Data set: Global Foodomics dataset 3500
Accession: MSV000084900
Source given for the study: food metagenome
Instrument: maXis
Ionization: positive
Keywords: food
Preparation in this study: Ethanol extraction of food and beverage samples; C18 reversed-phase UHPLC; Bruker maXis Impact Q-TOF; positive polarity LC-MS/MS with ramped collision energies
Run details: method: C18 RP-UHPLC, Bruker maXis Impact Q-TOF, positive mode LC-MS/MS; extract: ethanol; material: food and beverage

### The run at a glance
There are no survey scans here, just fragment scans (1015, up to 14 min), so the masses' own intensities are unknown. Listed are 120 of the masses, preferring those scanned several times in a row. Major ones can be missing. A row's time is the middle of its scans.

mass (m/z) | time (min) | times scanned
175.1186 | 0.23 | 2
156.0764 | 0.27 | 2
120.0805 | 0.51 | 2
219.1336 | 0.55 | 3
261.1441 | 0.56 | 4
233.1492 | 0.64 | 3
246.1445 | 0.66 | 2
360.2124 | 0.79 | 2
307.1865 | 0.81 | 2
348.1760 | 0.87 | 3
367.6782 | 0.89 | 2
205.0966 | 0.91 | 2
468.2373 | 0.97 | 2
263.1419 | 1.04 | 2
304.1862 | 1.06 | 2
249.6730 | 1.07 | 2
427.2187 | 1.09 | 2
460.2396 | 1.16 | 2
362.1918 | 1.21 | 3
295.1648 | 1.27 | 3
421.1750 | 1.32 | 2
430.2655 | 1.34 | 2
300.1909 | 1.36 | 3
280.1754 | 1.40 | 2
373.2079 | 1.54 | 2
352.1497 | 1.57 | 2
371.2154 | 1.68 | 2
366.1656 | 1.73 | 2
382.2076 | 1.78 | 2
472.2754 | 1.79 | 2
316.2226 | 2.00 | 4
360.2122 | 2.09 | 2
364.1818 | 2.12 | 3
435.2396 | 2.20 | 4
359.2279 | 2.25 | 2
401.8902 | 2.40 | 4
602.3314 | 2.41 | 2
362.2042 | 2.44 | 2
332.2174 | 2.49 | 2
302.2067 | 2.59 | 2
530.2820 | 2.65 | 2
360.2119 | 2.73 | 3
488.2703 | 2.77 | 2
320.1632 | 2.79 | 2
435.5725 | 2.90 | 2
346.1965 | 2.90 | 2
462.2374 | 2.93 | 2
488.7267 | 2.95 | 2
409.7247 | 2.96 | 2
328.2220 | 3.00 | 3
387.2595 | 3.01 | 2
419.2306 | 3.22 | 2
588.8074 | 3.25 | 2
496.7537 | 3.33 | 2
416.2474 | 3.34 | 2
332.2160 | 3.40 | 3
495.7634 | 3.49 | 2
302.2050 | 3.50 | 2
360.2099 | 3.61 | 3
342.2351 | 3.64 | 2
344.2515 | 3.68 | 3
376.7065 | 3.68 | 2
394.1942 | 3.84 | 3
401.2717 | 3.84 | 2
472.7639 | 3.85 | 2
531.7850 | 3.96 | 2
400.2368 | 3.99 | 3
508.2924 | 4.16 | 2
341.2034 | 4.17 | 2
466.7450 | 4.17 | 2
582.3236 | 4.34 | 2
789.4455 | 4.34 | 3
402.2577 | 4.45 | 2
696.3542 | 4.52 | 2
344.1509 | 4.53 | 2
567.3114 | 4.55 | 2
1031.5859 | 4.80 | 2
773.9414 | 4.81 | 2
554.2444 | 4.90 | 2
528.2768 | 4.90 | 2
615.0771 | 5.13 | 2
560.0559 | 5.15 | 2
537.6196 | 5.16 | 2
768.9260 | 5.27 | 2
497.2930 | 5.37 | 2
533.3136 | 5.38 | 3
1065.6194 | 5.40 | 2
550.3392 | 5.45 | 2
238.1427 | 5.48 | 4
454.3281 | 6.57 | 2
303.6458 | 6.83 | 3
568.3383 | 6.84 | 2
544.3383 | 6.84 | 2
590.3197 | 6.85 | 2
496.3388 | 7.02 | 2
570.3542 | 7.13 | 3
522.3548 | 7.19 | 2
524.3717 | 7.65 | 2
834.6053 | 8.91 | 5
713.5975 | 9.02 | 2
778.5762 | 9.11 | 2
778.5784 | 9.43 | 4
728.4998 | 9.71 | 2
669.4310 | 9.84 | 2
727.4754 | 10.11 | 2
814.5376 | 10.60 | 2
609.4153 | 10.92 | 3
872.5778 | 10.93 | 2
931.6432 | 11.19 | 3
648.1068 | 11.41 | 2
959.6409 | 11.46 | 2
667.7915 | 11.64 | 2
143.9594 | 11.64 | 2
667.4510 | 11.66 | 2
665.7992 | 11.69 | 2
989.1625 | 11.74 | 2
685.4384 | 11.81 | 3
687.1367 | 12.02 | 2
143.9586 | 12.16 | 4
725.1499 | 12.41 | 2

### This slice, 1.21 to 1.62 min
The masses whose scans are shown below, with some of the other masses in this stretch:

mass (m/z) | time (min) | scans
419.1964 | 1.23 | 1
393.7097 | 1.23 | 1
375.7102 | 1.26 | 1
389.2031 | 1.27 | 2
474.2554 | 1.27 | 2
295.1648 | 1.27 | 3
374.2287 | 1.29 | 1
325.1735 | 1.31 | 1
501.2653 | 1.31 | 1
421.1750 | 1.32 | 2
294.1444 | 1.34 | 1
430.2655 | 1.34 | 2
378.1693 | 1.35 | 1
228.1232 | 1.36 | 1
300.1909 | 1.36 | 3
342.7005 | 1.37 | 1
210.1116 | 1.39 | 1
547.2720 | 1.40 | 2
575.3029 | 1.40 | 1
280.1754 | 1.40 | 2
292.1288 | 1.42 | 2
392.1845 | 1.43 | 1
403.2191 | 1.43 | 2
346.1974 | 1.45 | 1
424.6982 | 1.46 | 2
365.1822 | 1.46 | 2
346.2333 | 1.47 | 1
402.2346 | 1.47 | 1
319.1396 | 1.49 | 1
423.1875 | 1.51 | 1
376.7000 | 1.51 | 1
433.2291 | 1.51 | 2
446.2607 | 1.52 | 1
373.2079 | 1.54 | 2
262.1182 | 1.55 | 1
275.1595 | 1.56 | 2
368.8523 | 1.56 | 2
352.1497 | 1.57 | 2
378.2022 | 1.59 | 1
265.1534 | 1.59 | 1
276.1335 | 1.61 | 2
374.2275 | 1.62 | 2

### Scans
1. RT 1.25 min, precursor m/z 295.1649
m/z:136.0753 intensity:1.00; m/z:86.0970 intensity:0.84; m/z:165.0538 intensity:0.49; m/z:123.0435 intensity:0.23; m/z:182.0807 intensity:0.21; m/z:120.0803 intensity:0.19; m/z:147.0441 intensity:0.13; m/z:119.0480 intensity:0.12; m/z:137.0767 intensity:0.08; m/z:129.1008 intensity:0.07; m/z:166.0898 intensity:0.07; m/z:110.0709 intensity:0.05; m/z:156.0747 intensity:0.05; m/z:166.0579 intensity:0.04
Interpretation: [M+H]+ of C15H22N2O4; a weak lead is H-Leu-Tyr-OH, CC(C)CC(N)C(=O)NC(Cc1ccc(O)cc1)C(=O)O or something close to it.
Peak formulas, by exact mass: 86.0970: C5H12N+ | 119.0480: C8H7O+ | 123.0435: C7H7O2+ | 136.0753: C8H10NO+ | 147.0441: C9H7O2+ | 165.0538: C9H9O3+ | 182.0807: C9H12NO3+

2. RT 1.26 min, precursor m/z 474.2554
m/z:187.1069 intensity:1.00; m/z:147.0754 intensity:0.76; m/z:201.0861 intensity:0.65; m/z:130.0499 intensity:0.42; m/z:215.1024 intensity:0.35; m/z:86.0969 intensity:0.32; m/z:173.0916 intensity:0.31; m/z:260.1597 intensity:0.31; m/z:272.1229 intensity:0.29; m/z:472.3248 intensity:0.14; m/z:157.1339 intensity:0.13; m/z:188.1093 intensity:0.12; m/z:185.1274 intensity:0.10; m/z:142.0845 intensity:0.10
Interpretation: Likely formula C20H35N5O8 ([M+H]+, ion C20H36N5O8+).
Peak formulas, by exact mass: 86.0969: C5H12N+ | 130.0499: C5H8NO3+ | 147.0754: C5H11N2O3+ | 157.1339: C8H17N2O+ | 173.0916: C7H13N2O3+ | 185.1274: C9H17N2O2+ | 187.1069: C8H15N2O3+ | 201.0861: C8H13N2O4+ | 215.1024: C9H15N2O4+ | 260.1597: C11H22N3O4+ | 272.1229: C11H18N3O5+

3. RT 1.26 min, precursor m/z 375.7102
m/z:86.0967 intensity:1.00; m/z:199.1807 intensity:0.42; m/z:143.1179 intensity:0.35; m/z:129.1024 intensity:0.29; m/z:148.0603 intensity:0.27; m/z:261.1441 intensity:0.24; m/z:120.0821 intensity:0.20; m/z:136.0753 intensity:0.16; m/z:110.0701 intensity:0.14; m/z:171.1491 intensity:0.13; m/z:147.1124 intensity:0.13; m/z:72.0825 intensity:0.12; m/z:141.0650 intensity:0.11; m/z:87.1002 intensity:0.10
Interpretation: Small ions: 171.1491 C9H19N2O+, 143.1179 C7H15N2O+, 141.0650 C6H9N2O2+, 86.0967 C5H12N+.

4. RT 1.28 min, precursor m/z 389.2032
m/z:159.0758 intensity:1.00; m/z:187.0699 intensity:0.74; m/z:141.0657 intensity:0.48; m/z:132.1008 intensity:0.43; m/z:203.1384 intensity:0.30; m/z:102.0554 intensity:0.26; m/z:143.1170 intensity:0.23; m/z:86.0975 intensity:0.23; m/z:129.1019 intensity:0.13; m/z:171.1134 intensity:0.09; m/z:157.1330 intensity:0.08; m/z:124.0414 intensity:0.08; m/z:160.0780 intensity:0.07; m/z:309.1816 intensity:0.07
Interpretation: Likely formula C16H28N4O7 ([M+H]+, ion C16H29N4O7+).
Peak formulas, by exact mass: 102.0554: C4H8NO2+ | 132.1008: C6H14NO2+ | 141.0657: C6H9N2O2+ | 143.1170: C7H15N2O+ | 157.1330: C8H17N2O+ | 159.0758: C6H11N2O3+ | 171.1134: C8H15N2O2+ | 187.0699: C7H11N2O4+ | 203.1384: C9H19N2O3+

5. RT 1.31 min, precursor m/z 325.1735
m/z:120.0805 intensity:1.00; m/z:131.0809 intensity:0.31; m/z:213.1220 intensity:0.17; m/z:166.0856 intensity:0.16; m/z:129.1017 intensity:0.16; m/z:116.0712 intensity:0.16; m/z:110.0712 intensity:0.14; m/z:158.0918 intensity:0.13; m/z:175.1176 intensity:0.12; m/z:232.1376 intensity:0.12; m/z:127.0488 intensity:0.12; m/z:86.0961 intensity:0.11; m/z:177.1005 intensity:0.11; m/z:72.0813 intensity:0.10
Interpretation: Small ions: 131.0809 C5H11N2O2+, 116.0712 C5H10NO2+, 86.0961 C5H12N+, 72.0813 C4H10N+.

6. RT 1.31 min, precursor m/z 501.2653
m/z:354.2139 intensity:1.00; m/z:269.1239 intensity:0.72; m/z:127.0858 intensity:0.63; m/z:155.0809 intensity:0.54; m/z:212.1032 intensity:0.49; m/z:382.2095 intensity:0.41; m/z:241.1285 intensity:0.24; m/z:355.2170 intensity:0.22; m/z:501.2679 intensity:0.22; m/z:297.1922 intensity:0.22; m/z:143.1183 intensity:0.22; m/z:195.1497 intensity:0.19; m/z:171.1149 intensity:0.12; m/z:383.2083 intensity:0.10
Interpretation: Tentative composition C21H37N6O8+. The call may need more than this one scan.
Peak formulas, by exact mass: 127.0858: C6H11N2O+ | 143.1183: C7H15N2O+ | 155.0809: C7H11N2O2+ | 195.1497: C11H19N2O+ | 212.1032: C9H14N3O3+ | 297.1922: C14H25N4O3+ | 501.2679: precursor

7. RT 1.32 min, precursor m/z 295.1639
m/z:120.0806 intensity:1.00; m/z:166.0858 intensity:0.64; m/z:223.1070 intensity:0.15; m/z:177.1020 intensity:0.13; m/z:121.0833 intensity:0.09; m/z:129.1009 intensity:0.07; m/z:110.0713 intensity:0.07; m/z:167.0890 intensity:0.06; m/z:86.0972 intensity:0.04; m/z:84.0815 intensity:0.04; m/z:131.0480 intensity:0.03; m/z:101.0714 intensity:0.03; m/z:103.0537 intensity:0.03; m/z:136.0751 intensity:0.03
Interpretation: Ion formula C15H23N2O4+; adduct and structure open. Likely class: Carboxylic acids and derivatives.
Peak formulas, by exact mass: 84.0815: C5H10N+ | 86.0972: C5H12N+ | 166.0858: C9H12NO2+ | 177.1020: C10H13N2O+ | 223.1070: C11H15N2O3+ loss of C4H8O

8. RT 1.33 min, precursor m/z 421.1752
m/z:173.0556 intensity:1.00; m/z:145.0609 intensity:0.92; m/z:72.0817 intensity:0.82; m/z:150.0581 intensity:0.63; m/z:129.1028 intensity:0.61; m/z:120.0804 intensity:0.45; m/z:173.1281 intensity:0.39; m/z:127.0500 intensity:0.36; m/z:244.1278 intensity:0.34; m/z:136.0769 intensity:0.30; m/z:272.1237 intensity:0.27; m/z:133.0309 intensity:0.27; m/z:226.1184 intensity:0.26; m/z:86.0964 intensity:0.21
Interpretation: Likely formula C16H28N4O7S ([M+H]+, ion C16H29N4O7S+). Likely class: Polypeptides.
Candidates for C16H28N4O7S [M+H]+, with the chance of each: CSCCC(NC(=O)C(NC(=O)CNC(=O)C(N)CC(=O)O)C(C)C)C(=O)O (in silico), p=0.17 | not listed, p=0.83
Peak formulas, by exact mass: 86.0964: C5H12N+ | 127.0500: C5H7N2O2+ | 133.0309: C5H9O2S+ | 145.0609: C5H9N2O3+ | 150.0581: C5H12NO2S+ | 173.0556: C6H9N2O4+ | 173.1281: C8H17N2O2+ | 226.1184: C10H16N3O3+ | 244.1278: C10H18N3O4+ | 272.1237: C11H18N3O5+

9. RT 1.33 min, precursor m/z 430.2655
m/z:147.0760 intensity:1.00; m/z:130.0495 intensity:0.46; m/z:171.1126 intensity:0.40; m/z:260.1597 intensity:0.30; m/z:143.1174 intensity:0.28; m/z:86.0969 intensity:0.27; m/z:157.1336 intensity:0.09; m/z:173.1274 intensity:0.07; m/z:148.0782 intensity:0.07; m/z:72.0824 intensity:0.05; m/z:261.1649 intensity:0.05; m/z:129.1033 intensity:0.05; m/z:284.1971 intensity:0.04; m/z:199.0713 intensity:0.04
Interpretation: Likely formula C19H35N5O6 ([M+H]+, ion C19H36N5O6+). Likely class: Polypeptides.
Candidates for C19H35N5O6 [M+H]+, with the chance of each: CC(C)CC(NC(=O)C(NC(=O)C(C)N)C(C)C)C(=O)NC(CCC(N)=O)C(=O)O (in silico), p=0.09 | CCC(C)C(NC(=O)C(NC(=O)C(C)N)C(C)C)C(=O)NC(CCC(N)=O)C(=O)O (in silico), p=0.03 | not listed, p=0.88
Peak formulas, by exact mass: 86.0969: C5H12N+ | 130.0495: C5H8NO3+ | 143.1174: C7H15N2O+ | 147.0760: C5H11N2O3+ | 157.1336: C8H17N2O+ | 171.1126: C8H15N2O2+ | 173.1274: C8H17N2O2+ | 260.1597: C11H22N3O4+ | 284.1971: C14H26N3O3+

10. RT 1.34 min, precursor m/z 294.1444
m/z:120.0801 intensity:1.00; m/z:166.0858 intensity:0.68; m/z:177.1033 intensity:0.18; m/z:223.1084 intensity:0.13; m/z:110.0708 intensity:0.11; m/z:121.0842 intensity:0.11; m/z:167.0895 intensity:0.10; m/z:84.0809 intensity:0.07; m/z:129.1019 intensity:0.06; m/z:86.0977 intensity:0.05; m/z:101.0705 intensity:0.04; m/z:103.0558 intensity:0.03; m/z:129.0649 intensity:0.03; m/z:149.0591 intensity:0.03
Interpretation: Likely Ala-Gly-Phe, CC(N)C(=O)NCC(=O)NC(Cc1ccccc1)C(=O)O or a close isomer (C14H19N3O4, [M+H]+). Likely class: Polypeptides.
Peak formulas, by exact mass: 84.0809: C5H10N+ | 110.0708: C5H8N3+ | 166.0858: C9H12NO2+ | 223.1084: C11H15N2O3+ loss of C3H5NO

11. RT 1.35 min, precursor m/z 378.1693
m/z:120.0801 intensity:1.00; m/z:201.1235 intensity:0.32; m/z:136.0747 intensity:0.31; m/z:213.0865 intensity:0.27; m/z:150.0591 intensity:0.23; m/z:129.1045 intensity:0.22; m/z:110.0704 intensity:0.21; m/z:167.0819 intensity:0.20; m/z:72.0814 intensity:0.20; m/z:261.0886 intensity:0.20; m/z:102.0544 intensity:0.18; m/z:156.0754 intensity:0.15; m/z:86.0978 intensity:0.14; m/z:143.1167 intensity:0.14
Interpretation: Small ions: 110.0704 C5H8N3+, 102.0544 C4H8NO2+, 72.0814 C4H10N+.

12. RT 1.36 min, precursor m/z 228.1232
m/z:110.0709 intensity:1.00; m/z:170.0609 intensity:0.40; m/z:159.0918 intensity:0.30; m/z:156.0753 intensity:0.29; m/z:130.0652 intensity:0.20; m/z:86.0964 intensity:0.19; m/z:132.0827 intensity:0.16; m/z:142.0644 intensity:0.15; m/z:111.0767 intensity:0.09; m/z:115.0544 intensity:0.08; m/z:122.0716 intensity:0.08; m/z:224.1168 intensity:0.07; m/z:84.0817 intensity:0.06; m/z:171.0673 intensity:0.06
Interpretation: Small ions: 86.0964 C5H12N+.

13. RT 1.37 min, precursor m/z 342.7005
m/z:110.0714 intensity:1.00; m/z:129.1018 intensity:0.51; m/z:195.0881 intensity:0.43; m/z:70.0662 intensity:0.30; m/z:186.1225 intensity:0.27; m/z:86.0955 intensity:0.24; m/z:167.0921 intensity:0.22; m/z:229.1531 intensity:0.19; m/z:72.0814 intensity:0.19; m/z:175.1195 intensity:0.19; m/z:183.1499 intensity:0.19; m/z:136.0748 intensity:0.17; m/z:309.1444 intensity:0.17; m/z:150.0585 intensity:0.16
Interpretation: Small ions: 86.0955 C5H12N+, 72.0814 C4H10N+.

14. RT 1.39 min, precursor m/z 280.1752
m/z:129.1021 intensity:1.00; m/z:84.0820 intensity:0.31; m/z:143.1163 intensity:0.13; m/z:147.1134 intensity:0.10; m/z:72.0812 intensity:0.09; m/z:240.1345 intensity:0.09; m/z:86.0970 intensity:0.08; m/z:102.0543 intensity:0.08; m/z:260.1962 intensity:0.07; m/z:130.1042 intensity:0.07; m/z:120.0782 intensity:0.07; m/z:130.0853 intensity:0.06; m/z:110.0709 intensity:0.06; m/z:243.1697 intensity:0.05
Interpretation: Small ions: 102.0543 C4H8NO2+, 86.0970 C5H12N+, 72.0812 C4H10N+.

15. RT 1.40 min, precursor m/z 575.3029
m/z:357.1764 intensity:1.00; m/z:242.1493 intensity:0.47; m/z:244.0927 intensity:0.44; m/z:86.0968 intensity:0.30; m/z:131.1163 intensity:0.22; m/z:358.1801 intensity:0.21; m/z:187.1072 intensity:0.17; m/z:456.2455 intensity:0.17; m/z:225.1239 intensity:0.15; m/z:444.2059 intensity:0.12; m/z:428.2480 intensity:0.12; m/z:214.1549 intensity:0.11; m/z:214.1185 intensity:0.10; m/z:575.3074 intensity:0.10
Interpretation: Tentative composition C24H43N6O10+.
Peak formulas, by exact mass: 86.0968: C5H12N+ | 187.1072: C8H15N2O3+ | 214.1185: C9H16N3O3+ | 214.1549: C10H20N3O2+ | 225.1239: C11H17N2O3+ | 242.1493: C11H20N3O3+ | 244.0927: C9H14N3O5+ | 444.2059: C18H30N5O8+ | 456.2455: C20H34N5O7+ | 575.3074: precursor

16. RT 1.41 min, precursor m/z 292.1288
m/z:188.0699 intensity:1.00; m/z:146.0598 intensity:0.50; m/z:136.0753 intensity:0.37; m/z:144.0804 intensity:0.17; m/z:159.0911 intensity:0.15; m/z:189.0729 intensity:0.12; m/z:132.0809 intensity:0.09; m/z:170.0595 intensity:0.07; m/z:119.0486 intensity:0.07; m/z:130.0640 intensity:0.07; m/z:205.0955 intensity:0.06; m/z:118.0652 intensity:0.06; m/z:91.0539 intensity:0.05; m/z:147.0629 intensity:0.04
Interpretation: Ion formula C14H18N3O4+; adduct and structure open. Likely class: Carboxylic acids and derivatives.
Peak formulas, by exact mass: 91.0539: C7H7+ | 118.0652: C8H8N+ | 119.0486: C8H7O+ | 130.0640: C9H8N+ | 132.0809: C9H10N+ | 136.0753: C8H10NO+ | 144.0804: C10H10N+ | 146.0598: C9H8NO+ | 159.0911: C10H11N2+ | 170.0595: C11H8NO+ | 188.0699: C11H10NO2+ | 205.0955: C11H13N2O2+ loss of C3H5NO2

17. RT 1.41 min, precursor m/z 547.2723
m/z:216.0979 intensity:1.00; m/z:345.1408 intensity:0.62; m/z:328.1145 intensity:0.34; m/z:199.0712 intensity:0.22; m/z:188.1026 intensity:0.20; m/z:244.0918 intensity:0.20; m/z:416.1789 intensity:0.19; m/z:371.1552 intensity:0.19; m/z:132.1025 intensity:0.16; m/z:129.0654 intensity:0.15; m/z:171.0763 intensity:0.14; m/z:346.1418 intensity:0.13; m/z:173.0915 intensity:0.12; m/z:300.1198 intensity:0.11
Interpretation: Likely formula C22H38N6O10 ([M+H]+, ion C22H39N6O10+). Likely class: Carboxylic acids and derivatives.
Candidates for C22H38N6O10 [M+H]+, with the chance of each: CC(C)CC(NC(=O)C(C)NC(=O)C(CCC(=O)O)NC(=O)C(CC(N)=O)NC(=O)C(N)C(C)O)C(=O)O (in silico), p=0.06 | CCC(C)C(NC(=O)C(C)NC(=O)C(CCC(=O)O)NC(=O)C(CC(N)=O)NC(=O)C(N)C(C)O)C(=O)O (in silico), p=0.04 | not listed, p=0.90
Peak formulas, by exact mass: 129.0654: C5H9N2O2+ | 132.1025: C6H14NO2+ | 171.0763: C7H11N2O3+ | 173.0915: C7H13N2O3+ | 188.1026: C7H14N3O3+ | 216.0979: C8H14N3O4+ | 244.0918: C9H14N3O5+ | 371.1552: C15H23N4O7+

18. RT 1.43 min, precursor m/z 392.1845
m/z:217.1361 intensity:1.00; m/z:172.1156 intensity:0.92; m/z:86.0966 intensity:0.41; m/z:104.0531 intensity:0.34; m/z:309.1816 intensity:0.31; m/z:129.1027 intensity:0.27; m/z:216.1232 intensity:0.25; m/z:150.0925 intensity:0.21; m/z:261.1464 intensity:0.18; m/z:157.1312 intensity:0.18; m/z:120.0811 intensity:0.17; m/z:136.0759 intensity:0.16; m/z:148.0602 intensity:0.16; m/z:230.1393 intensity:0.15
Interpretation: Small ions: 136.0759 C8H10NO+, 86.0966 C5H12N+.

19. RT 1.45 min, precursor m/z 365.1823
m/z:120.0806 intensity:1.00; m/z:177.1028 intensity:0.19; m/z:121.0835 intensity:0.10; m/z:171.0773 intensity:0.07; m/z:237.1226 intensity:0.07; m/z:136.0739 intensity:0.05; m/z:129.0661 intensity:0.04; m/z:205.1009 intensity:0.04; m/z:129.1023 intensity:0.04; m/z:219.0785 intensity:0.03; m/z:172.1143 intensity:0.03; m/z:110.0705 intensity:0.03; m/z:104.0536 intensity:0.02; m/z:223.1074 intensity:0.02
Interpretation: Likely formula C17H24N4O5 ([M+H]+, ion C17H25N4O5+).
Candidates for C17H24N4O5 [M+H]+, with the chance of each: CC(N)C(=O)NCC(=O)NC(Cc1ccccc1)C(=O)NC(C)C(=O)O (in silico), p=0.10 | not listed, p=0.90
Peak formulas, by exact mass: 129.0661: C5H9N2O2+ | 177.1028: C10H13N2O+ | 237.1226: C12H17N2O3+

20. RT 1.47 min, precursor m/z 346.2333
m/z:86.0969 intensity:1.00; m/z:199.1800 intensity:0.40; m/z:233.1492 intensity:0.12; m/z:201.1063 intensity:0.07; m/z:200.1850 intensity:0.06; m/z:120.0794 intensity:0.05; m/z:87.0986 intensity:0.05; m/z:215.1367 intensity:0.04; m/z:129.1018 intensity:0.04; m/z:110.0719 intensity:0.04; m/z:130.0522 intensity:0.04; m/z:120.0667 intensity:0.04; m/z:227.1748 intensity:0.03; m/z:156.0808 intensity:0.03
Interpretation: [M+H]+ of C16H31N3O5; a weak lead is Leu-Leu-Thr, CC(C)CC(N)C(=O)NC(CC(C)C)C(=O)NC(C(=O)O)C(C)O or something close to it. Likely class: Polypeptides.
Peak formulas, by exact mass: 86.0969: C5H12N+ | 199.1800: C11H23N2O+ | 233.1492: C10H21N2O4+

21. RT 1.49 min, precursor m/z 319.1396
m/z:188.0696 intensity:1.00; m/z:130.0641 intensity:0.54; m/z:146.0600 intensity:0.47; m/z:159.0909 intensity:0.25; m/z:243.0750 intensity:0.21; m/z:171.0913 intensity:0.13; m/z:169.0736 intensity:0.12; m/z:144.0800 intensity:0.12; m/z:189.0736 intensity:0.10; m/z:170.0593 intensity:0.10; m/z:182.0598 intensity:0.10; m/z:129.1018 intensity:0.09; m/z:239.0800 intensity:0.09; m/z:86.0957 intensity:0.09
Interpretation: Likely Asn-Trp, NC(=O)CC(N)C(=O)NC(Cc1c[nH]c2ccccc12)C(=O)O or a close isomer (C15H18N4O4, [M+H]+). Likely class: Carboxylic acids and derivatives.
Peak formulas, by exact mass: 86.0957: C5H12N+ | 130.0641: C9H8N+ | 144.0800: C10H10N+ | 146.0600: C9H8NO+ | 159.0909: C10H11N2+ | 169.0736: C8H11NO3+• | 170.0593: C11H8NO+ | 171.0913: C11H11N2+ | 182.0598: C12H8NO+ | 188.0696: C11H10NO2+ | 239.0800: C14H11N2O2+ | 243.0750: C13H11N2O3+ loss of C2H8N2O

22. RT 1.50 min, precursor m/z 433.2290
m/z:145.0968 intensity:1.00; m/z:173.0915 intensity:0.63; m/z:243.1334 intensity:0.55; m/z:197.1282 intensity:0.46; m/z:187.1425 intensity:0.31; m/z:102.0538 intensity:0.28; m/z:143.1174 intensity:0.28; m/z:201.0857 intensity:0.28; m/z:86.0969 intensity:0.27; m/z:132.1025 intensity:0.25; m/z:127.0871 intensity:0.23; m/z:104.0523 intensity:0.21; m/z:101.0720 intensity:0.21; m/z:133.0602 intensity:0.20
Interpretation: Candidate ion formulas, none certain: C18H33N4O8+ 0.10. Small ions: 132.1025 C6H14NO2+, 127.0871 C6H11N2O+, 102.0538 C4H8NO2+, 86.0969 C5H12N+.

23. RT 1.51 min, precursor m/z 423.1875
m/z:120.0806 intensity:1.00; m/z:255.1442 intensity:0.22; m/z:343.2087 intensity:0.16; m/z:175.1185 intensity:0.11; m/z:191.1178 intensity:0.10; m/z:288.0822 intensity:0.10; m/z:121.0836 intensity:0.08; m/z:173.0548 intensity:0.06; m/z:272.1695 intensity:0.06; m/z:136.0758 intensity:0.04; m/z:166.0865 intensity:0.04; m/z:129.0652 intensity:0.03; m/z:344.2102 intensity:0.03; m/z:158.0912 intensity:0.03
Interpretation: Small ions: 173.0548 C6H9N2O4+.

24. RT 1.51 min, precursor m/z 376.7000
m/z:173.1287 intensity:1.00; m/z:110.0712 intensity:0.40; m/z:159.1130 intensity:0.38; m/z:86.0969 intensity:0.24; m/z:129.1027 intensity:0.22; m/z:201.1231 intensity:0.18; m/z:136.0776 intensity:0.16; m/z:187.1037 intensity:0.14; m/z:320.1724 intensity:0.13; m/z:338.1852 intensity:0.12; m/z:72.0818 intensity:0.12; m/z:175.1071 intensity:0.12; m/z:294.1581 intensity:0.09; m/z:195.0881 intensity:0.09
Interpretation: Small ions: 86.0969 C5H12N+.

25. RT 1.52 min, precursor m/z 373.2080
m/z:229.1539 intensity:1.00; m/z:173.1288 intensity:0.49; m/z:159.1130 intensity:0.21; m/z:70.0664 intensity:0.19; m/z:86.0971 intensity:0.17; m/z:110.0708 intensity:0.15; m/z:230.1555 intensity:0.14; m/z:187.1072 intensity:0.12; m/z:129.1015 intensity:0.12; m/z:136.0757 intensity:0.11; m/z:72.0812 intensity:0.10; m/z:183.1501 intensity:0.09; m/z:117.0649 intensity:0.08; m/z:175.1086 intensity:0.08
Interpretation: Tentative composition C16H29N4O6+.
Peak formulas, by exact mass: 72.0812: C4H10N+ | 86.0971: C5H12N+ | 110.0708: C5H8N3+ | 117.0649: C4H9N2O2+ | 136.0757: C8H10NO+ | 159.1130: C7H15N2O2+ | 173.1288: C8H17N2O2+ | 187.1072: C8H15N2O3+ | 229.1539: C11H21N2O3+

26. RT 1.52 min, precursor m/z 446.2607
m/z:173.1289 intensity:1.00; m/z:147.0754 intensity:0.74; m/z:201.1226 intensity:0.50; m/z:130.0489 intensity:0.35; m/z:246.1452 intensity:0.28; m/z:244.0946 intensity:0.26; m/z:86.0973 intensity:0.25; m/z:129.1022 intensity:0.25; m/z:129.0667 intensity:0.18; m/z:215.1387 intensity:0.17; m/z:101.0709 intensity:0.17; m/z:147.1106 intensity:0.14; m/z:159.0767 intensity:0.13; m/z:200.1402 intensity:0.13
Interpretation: Small ions: 147.0754 C5H11N2O3+, 130.0489 C5H8NO3+, 101.0709 C4H9N2O+.

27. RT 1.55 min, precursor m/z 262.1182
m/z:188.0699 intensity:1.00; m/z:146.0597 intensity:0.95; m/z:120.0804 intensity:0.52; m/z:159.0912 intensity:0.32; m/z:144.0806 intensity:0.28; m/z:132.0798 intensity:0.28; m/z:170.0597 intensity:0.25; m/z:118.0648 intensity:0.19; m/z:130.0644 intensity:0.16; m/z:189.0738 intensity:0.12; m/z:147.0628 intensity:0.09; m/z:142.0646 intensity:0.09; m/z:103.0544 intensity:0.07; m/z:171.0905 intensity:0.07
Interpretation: Likely Glycyl-tryptophan, NCC(=O)NC(Cc1c[nH]c2ccccc12)C(=O)O or a close isomer (C13H15N3O3, [M+H]+). Likely class: Carboxylic acids and derivatives.
Peak formulas, by exact mass: 103.0544: C8H7+ | 118.0648: C8H8N+ | 130.0644: C9H8N+ | 132.0798: C9H10N+ | 142.0646: C10H8N+ | 144.0806: C10H10N+ | 146.0597: C9H8NO+ | 159.0912: C10H11N2+ | 170.0597: C11H8NO+ loss of C2H8N2O2 | 171.0905: C11H11N2+ loss of C2H5NO3 | 188.0699: C11H10NO2+ loss of C2H6N2O

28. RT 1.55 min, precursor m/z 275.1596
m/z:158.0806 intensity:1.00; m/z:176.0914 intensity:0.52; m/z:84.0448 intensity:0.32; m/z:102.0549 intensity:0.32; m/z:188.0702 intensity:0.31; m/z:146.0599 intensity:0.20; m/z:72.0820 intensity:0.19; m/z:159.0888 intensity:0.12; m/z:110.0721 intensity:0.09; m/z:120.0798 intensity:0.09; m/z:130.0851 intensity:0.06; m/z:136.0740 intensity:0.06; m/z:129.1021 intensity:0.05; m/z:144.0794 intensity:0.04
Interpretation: Likely formula C12H22N2O5 ([M+H]+, ion C12H23N2O5+). Likely class: Carboxylic acids and derivatives.
Candidates for C12H22N2O5 [M+H]+, with the chance of each: CCOC(=O)C(CCC(=O)O)NC(=O)C(N)C(C)C (in silico), p=0.11 | not listed, p=0.89
Peak formulas, by exact mass: 84.0448: C4H6NO+ | 102.0549: C4H8NO2+ | 130.0851: C6H12NO2+ | 144.0794: C10H10N+ | 146.0599: C9H8NO+ | 158.0806: C7H12NO3+ | 176.0914: C7H14NO4+ loss of C5H9NO

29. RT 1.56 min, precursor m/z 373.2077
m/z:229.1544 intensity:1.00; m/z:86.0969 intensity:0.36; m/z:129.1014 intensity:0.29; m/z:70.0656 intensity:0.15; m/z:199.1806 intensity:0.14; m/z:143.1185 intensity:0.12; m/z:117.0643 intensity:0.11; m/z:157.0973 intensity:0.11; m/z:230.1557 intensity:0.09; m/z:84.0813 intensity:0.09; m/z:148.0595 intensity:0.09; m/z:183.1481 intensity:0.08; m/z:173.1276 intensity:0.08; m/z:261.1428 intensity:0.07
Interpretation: Likely formula C16H28N4O6 ([M+H]+, ion C16H29N4O6+). Likely class: Polypeptides.
Peak formulas, by exact mass: 70.0656: C4H8N+ | 84.0813: C5H10N+ | 86.0969: C5H12N+ | 143.1185: C7H15N2O+ | 148.0595: C5H10NO4+ | 157.0973: C7H13N2O2+ | 173.1276: C8H17N2O2+ | 183.1481: C10H19N2O+ | 199.1806: C11H23N2O+ | 229.1544: C11H21N2O3+ | 261.1428: C11H21N2O5+

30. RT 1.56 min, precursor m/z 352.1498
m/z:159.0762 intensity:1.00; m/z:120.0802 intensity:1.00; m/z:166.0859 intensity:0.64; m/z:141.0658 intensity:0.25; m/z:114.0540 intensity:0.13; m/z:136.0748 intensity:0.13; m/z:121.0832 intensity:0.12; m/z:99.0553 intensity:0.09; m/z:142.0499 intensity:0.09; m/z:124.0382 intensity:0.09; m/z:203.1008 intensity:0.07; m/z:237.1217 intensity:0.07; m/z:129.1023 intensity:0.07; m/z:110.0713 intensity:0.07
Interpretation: Likely Asp-Ala-Phe, CC(NC(=O)C(N)CC(=O)O)C(=O)NC(Cc1ccccc1)C(=O)O or a close isomer (C16H21N3O6, [M+H]+). Likely class: Polypeptides.
Peak formulas, by exact mass: 99.0553: C4H7N2O+ | 110.0713: C5H8N3+ | 114.0540: C5H8NO2+ | 124.0382: C6H6NO2+ | 136.0748: C8H10NO+ | 141.0658: C6H9N2O2+ | 142.0499: C6H8NO3+ | 159.0762: C6H11N2O3+ | 166.0859: C9H12NO2+ | 203.1008: C8H15N2O4+ | 237.1217: C12H17N2O3+

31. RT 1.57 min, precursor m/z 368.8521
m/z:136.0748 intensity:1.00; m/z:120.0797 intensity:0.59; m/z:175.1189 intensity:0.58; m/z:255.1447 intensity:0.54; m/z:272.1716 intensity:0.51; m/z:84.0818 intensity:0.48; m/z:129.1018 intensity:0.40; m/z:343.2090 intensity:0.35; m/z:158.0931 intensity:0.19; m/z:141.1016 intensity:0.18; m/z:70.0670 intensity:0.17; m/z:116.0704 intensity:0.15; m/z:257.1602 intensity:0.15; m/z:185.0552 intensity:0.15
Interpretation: Small ions: 116.0704 C5H10NO2+.

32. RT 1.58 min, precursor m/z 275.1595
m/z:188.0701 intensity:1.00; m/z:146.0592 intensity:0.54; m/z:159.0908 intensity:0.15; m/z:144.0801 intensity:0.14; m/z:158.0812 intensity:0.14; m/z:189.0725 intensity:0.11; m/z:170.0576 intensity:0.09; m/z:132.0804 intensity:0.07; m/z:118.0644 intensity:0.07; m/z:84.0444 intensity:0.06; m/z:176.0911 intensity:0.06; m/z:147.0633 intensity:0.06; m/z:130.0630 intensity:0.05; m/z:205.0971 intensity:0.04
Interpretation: Ion formula C12H23N2O5+; adduct and structure open. A better scan would help confirm this. Much of the strong signal is not assigned to this ion.

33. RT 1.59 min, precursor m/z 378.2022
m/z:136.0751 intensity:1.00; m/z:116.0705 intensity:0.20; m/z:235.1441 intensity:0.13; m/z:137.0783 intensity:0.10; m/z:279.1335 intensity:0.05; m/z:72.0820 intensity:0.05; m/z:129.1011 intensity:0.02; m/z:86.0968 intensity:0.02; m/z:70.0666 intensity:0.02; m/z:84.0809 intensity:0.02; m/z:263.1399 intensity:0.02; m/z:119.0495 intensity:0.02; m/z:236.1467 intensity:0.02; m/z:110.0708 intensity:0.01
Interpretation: Likely Tyr-Val-Pro, CC(C)C(NC(=O)C(N)Cc1ccc(O)cc1)C(=O)N1CCCC1C(=O)O or a close isomer (C19H27N3O5, [M+H]+). Likely class: Carboxylic acids and derivatives.
Peak formulas, by exact mass: 116.0705: C5H10NO2+ | 136.0751: C8H10NO+ | 235.1441: C13H19N2O2+ | 279.1335: C14H19N2O4+ loss of C5H9NO

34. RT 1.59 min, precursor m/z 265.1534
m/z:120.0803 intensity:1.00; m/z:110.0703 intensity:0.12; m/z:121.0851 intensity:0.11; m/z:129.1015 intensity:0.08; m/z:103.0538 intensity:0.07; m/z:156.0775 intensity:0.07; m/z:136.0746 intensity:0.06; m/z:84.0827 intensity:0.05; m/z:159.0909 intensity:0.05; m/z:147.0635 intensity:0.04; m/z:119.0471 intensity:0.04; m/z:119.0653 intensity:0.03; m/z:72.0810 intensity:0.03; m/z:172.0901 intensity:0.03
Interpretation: Likely Phenylalanylvaline, CC(C)C(NC(=O)C(N)Cc1ccccc1)C(=O)O or a close isomer (C14H20N2O3, [M+H]+). Likely class: Carboxylic acids and derivatives.
Peak formulas, by exact mass: 103.0538: C8H7+ | 136.0746: C8H10NO+ | 159.0909: C10H11N2+

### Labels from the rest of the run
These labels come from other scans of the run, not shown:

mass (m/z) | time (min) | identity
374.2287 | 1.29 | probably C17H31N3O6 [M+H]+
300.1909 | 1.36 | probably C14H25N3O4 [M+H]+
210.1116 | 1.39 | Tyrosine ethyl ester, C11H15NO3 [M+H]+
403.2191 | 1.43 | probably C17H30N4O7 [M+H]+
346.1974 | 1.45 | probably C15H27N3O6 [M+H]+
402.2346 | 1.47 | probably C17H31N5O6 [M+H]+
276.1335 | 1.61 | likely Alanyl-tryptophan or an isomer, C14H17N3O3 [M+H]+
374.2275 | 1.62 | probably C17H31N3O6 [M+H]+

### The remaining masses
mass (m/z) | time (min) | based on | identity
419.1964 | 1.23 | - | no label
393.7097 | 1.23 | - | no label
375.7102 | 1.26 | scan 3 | no label
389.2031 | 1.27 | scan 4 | probably C16H28N4O7 [M+H]+
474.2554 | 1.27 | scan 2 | probably C20H35N5O8 [M+H]+
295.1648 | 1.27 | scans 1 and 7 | tentatively H-Leu-Tyr-OH or an isomer, C15H22N2O4 [M+H]+
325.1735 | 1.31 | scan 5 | no label
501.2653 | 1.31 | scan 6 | tentatively C21H37N6O8+
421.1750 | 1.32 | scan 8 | probably C16H28N4O7S [M+H]+
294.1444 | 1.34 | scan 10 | likely Ala-Gly-Phe or an isomer, C14H19N3O4 [M+H]+
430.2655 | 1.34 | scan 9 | probably C19H35N5O6 [M+H]+
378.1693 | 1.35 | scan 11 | no label
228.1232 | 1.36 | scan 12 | no label
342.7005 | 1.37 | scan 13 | no label
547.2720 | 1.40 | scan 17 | probably C22H38N6O10 [M+H]+
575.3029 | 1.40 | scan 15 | tentatively C24H43N6O10+
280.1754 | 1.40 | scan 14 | no label
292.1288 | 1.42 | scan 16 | C14H18N3O4+
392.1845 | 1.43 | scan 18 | no label
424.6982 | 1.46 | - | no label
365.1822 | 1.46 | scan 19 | probably C17H24N4O5 [M+H]+
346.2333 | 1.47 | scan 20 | tentatively Leu-Leu-Thr or an isomer, C16H31N3O5 [M+H]+
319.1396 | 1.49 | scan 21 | likely Asn-Trp or an isomer, C15H18N4O4 [M+H]+
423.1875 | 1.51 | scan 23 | no label
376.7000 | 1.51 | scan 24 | no label
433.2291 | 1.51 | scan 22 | no label
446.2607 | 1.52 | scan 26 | no label
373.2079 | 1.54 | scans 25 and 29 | probably C16H28N4O6 [M+H]+
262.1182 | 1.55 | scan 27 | likely Glycyl-tryptophan or an isomer, C13H15N3O3 [M+H]+
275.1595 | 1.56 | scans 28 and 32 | probably C12H22N2O5 [M+H]+
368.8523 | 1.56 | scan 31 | no label
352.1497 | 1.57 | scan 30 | likely Asp-Ala-Phe or an isomer, C16H21N3O6 [M+H]+
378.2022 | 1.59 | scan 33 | likely Tyr-Val-Pro or an isomer, C19H27N3O5 [M+H]+
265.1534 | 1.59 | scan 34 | likely Phenylalanylvaline or an isomer, C14H20N2O3 [M+H]+